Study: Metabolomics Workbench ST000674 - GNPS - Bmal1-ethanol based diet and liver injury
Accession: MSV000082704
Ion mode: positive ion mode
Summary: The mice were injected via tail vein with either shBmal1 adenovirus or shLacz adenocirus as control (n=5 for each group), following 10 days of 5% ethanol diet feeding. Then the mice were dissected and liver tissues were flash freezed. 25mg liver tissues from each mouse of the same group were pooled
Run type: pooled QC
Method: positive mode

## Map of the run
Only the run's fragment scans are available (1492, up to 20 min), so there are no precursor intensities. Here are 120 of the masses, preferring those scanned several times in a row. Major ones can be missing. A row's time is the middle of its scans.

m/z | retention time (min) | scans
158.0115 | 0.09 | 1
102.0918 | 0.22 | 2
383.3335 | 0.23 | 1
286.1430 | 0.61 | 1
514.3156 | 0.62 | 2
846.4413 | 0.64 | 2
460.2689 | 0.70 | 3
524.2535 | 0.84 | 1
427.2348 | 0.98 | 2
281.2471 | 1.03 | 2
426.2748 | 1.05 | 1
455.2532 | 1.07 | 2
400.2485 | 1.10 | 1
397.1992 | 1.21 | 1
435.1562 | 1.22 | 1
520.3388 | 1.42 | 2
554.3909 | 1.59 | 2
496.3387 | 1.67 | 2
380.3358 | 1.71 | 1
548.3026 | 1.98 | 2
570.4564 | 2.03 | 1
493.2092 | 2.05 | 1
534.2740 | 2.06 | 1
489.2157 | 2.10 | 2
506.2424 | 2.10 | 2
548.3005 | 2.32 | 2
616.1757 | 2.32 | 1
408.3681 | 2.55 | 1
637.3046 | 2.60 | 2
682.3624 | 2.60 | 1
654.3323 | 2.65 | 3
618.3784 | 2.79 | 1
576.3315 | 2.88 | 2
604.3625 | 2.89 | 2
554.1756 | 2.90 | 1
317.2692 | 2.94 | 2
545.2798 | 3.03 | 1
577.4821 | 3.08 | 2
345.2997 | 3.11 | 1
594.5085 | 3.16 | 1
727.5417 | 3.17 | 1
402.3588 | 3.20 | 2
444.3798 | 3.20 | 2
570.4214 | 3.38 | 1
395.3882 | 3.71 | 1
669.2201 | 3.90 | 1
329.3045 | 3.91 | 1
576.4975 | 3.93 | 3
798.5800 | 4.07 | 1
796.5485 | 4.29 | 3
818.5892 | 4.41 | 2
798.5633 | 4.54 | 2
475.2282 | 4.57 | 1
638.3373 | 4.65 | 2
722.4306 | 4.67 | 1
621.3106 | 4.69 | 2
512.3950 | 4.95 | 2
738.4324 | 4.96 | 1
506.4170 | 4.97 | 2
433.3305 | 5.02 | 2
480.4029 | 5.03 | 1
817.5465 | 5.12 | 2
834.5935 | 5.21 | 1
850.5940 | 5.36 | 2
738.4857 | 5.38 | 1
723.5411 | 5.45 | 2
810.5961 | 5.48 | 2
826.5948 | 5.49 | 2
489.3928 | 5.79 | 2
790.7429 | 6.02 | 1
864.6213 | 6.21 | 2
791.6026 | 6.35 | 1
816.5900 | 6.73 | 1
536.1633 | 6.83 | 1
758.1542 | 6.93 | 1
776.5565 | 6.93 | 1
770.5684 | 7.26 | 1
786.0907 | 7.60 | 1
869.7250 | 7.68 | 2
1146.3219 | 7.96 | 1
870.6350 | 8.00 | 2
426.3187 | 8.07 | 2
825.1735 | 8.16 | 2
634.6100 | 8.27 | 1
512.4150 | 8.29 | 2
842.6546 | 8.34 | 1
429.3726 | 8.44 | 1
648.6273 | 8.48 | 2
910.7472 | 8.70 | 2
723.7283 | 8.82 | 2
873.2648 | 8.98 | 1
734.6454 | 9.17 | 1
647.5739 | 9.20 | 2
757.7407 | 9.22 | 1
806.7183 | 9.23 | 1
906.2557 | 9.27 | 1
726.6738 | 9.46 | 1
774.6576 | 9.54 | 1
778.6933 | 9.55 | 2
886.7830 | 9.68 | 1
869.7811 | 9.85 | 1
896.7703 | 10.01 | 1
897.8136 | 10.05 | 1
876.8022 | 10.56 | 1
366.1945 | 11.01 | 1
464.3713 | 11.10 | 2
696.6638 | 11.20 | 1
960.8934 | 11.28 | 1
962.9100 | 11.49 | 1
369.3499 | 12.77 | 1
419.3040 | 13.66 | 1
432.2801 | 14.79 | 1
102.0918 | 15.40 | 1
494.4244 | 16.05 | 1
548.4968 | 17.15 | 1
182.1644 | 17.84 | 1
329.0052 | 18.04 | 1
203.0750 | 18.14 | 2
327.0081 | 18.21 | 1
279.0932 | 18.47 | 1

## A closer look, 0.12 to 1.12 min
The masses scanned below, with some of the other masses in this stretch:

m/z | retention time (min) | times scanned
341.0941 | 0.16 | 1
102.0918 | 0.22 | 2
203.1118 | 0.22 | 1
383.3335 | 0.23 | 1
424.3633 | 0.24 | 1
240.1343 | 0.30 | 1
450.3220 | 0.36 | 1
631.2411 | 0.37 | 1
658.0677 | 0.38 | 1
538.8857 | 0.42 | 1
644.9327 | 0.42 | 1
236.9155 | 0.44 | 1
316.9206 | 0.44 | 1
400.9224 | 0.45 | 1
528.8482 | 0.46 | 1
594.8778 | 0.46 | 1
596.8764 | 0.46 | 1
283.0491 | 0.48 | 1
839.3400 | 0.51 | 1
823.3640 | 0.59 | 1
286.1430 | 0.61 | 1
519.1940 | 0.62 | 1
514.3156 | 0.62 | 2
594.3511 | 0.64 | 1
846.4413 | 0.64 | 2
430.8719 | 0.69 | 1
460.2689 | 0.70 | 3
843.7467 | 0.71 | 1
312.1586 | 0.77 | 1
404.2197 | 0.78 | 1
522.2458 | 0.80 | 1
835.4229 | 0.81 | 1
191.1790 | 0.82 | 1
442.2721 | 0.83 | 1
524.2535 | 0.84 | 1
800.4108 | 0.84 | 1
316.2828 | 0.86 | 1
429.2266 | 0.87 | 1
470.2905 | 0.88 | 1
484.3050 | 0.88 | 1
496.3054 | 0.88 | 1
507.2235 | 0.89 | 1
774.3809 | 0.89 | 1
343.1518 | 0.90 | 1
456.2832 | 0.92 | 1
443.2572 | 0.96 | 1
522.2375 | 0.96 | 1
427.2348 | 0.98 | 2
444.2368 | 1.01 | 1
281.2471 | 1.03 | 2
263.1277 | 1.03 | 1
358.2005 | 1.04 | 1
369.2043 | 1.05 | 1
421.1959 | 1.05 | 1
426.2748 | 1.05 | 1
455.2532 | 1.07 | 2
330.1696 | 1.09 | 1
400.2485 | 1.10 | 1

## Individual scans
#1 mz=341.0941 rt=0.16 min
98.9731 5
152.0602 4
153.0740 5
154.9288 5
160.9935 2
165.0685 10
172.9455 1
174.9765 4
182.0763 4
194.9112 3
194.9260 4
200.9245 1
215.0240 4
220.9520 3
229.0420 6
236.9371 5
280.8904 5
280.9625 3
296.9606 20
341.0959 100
Ion formula probably C19H18O4P+.

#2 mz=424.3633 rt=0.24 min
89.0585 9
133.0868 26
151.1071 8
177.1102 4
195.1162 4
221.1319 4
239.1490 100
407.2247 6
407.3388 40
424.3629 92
Laureth-5, CCCCCCCCCCCCOCCOCCOCCOCCOCCO or a close isomer (C22H46O6, [M+NH4]+). Estimated probability 0.95. Class: Organooxygen compounds.
Ranked candidates for C22H46O6 [M+NH4]+:
Laureth-5, CCCCCCCCCCCCOCCOCCOCCOCCOCCO, p=0.39
CCCCCCCCCCC(C)OCCOCCOCCOCCOCCO, p=0.04
other, p=0.57
Annotated peaks:
424.3629 = precursor
407.3388 = C22H47O6+ loss of NH3
239.1490 = C10H23O6+ loss of C12H27N

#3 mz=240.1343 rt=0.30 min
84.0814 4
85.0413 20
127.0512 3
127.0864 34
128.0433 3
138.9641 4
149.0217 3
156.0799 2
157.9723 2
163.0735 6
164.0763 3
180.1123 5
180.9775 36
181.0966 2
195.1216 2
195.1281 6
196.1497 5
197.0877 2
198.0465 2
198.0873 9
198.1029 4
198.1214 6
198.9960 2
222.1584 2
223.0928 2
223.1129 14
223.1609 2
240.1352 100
Ion formula probably C11H18N3O3+.

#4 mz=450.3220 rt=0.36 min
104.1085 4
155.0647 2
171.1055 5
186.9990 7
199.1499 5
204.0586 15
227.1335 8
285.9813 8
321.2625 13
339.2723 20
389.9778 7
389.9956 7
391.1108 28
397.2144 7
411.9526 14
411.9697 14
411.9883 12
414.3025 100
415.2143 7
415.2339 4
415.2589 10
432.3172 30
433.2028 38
Likely glycodeoxycholic acid, CC(CCC(=O)NCC(=O)O)C1CCC2C3CCC4CC(O)CCC4(C)C3CC(O)C12C or a close isomer (C26H43NO5, [M+H]+).

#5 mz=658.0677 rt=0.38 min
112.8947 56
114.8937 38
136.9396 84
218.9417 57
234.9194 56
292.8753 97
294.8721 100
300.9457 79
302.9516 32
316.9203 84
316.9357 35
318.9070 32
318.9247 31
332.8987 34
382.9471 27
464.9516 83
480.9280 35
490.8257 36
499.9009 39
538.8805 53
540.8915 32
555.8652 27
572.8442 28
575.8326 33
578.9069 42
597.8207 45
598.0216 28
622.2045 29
Likely inorganic or metal-containing ion. Estimated probability 0.65.

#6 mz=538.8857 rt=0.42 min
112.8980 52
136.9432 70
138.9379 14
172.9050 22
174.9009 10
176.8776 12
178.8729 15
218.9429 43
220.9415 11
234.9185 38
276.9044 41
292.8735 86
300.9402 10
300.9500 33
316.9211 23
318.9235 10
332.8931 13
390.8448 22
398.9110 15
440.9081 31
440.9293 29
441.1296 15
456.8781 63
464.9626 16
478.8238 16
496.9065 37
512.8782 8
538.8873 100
Likely inorganic or metal-containing ion. Estimated probability 0.65.

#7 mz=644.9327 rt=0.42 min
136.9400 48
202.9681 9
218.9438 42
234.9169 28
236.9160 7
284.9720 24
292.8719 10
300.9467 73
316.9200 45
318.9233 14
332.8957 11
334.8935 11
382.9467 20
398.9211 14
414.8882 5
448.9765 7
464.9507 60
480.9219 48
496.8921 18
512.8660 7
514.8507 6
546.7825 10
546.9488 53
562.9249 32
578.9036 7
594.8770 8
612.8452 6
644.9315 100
Likely inorganic or metal-containing ion. Estimated probability 0.80.

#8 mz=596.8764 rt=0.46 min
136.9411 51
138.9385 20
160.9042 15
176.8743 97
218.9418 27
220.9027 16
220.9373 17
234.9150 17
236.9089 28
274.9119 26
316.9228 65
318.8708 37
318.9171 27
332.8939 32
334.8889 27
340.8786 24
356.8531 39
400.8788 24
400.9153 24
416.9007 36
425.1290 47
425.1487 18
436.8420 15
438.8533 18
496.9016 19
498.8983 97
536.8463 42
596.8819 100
Likely inorganic or metal-containing ion. Estimated probability 0.65.

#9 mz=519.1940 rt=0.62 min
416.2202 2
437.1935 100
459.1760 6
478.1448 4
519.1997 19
Ranked ion formulas (unconfirmed): C23H32N2NaO10+, score 0.18.

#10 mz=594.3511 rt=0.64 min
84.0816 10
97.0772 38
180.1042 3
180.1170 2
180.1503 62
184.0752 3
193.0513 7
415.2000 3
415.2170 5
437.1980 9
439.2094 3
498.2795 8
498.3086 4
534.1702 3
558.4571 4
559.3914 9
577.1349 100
Fragments with one fitting formula: 97.0772 C5H9N2+, 84.0816 C5H10N+.

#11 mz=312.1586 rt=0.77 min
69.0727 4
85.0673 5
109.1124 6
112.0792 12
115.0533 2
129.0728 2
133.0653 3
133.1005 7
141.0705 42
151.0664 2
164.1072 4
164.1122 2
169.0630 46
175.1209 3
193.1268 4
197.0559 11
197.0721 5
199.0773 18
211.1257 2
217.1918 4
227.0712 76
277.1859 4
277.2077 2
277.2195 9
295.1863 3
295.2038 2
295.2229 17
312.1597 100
Fragments with one fitting formula: 141.0705 C11H9+. Ranked ion formulas (unconfirmed): C11H26N3O5S+, score 0.10.

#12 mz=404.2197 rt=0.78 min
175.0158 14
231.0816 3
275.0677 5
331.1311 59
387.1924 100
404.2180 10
Likely metal adduct ion. Estimated probability 0.57.

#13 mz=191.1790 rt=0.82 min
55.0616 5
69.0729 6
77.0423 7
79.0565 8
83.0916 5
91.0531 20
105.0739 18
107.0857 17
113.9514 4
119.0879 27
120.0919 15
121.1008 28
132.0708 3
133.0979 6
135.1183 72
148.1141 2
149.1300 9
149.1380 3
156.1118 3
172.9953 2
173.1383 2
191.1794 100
Ion formula probably C14H23+. This spectrum alone may not be enough to confirm it.

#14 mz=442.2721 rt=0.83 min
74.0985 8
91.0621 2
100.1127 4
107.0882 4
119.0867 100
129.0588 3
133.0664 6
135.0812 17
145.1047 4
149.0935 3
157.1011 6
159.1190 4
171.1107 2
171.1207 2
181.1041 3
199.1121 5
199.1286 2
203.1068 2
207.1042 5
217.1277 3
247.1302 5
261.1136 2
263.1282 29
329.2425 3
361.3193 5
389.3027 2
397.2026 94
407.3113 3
Fragments with one fitting formula: 157.1011 C12H13+, 135.0812 C9H11O+, 119.0867 C9H11+.

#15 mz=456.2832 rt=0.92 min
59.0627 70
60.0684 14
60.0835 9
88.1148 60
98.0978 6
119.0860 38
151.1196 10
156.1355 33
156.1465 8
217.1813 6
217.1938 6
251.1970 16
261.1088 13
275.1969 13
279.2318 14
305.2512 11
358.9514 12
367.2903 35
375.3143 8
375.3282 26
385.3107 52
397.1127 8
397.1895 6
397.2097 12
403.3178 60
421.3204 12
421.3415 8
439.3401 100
Mass differences fit C3H9N to 397.2097. Fragments with one fitting formula: 119.0860 C9H11+.

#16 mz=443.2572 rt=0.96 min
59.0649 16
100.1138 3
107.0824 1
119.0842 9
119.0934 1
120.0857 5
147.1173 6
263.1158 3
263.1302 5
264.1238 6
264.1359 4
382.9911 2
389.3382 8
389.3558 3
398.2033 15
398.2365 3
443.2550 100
Mass differences fit CH3NO to 398.2365. Fragments with one fitting formula: 147.1173 C11H15+.

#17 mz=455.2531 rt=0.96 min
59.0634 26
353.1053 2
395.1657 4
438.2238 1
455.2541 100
Composition C26H35N2O5+; not identified further. Another ion of the same compound would help confirm this.

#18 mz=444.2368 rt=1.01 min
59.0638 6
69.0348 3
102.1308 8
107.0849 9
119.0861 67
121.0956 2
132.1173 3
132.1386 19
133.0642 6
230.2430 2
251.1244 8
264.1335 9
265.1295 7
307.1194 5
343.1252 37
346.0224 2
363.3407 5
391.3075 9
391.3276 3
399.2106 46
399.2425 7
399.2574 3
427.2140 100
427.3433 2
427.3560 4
Fragments with one fitting formula: 132.1386 C7H18NO+, 119.0861 C9H11+.

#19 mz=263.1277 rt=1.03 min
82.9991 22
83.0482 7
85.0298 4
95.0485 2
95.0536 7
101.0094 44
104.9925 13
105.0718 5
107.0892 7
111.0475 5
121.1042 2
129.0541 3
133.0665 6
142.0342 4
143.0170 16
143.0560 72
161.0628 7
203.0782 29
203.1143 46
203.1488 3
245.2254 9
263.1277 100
Ion formula probably C15H19O4+. This spectrum alone may not be enough to confirm it. Some main peaks are unassigned, so the spectrum may be mixed.

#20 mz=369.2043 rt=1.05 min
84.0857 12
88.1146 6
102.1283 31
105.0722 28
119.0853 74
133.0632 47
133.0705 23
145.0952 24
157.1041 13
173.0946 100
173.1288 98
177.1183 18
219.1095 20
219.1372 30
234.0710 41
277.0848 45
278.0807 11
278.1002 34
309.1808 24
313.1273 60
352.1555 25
Fragments with one fitting formula: 119.0853 C9H11+, 102.1283 C6H16N+.

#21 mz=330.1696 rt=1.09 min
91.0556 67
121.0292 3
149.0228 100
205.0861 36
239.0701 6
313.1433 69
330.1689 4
Benzyl butyl phthalate, CCCCOC(=O)c1ccccc1C(=O)OCc1ccccc1 or a close isomer (C19H20O4, [M+NH4]+). Estimated probability 0.99. Class: Benzene and substituted derivatives.
Annotated peaks:
330.1689 = precursor
313.1433 = C19H21O4+ loss of NH3
205.0861 = C12H13O3+ loss of C7H11NO
149.0228 = C8H5O3+ loss of C11H19NO

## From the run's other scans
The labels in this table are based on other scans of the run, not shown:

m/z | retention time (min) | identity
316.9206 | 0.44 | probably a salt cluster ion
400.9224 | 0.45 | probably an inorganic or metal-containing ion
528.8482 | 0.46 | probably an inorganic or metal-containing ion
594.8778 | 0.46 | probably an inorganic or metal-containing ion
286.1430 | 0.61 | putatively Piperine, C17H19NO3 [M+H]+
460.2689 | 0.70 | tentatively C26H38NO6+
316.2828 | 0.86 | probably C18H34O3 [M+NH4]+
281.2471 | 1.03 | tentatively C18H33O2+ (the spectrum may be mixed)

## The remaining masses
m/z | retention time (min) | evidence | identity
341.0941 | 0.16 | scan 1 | tentatively C19H18O4P+
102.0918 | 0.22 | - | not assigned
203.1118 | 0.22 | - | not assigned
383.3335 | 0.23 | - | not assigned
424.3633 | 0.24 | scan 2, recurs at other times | Laureth-5 or an isomer, C22H46O6 [M+NH4]+, usually a lab contaminant (perhaps background, or a peak's tail)
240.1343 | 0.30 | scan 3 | tentatively C11H18N3O3+
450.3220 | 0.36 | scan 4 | likely glycodeoxycholic acid or an isomer, C26H43NO5 [M+H]+
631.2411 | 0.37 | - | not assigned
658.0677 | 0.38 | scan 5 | probably an inorganic or metal-containing ion
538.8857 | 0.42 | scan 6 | probably an inorganic or metal-containing ion
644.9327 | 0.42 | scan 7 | probably an inorganic or metal-containing ion
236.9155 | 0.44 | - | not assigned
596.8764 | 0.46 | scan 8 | probably an inorganic or metal-containing ion
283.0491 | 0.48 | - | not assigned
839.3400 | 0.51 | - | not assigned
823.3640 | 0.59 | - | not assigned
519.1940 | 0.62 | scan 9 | not assigned
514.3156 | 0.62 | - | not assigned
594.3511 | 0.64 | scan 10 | not assigned
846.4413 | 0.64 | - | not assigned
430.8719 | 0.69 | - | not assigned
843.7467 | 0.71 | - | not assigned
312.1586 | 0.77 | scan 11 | not assigned
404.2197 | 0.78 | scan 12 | probably a metal adduct ion
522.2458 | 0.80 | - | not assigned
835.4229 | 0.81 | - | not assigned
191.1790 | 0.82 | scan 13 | tentatively C14H23+
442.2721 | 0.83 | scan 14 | not assigned
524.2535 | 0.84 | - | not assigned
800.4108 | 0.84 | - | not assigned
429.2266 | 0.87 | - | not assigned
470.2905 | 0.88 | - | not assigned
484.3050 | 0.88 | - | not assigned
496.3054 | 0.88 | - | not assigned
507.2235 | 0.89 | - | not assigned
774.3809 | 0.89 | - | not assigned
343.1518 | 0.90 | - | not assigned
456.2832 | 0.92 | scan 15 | not assigned
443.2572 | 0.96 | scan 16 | not assigned
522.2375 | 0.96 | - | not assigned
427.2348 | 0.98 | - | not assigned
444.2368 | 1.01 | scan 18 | not assigned
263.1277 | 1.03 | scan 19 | tentatively C15H19O4+ (the spectrum may be mixed)
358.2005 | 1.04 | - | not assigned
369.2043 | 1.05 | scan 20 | not assigned
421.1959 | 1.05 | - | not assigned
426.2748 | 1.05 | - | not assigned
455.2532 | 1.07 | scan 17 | probably C26H35N2O5+
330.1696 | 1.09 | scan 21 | Benzyl butyl phthalate or an isomer, C19H20O4 [M+NH4]+, usually a lab contaminant
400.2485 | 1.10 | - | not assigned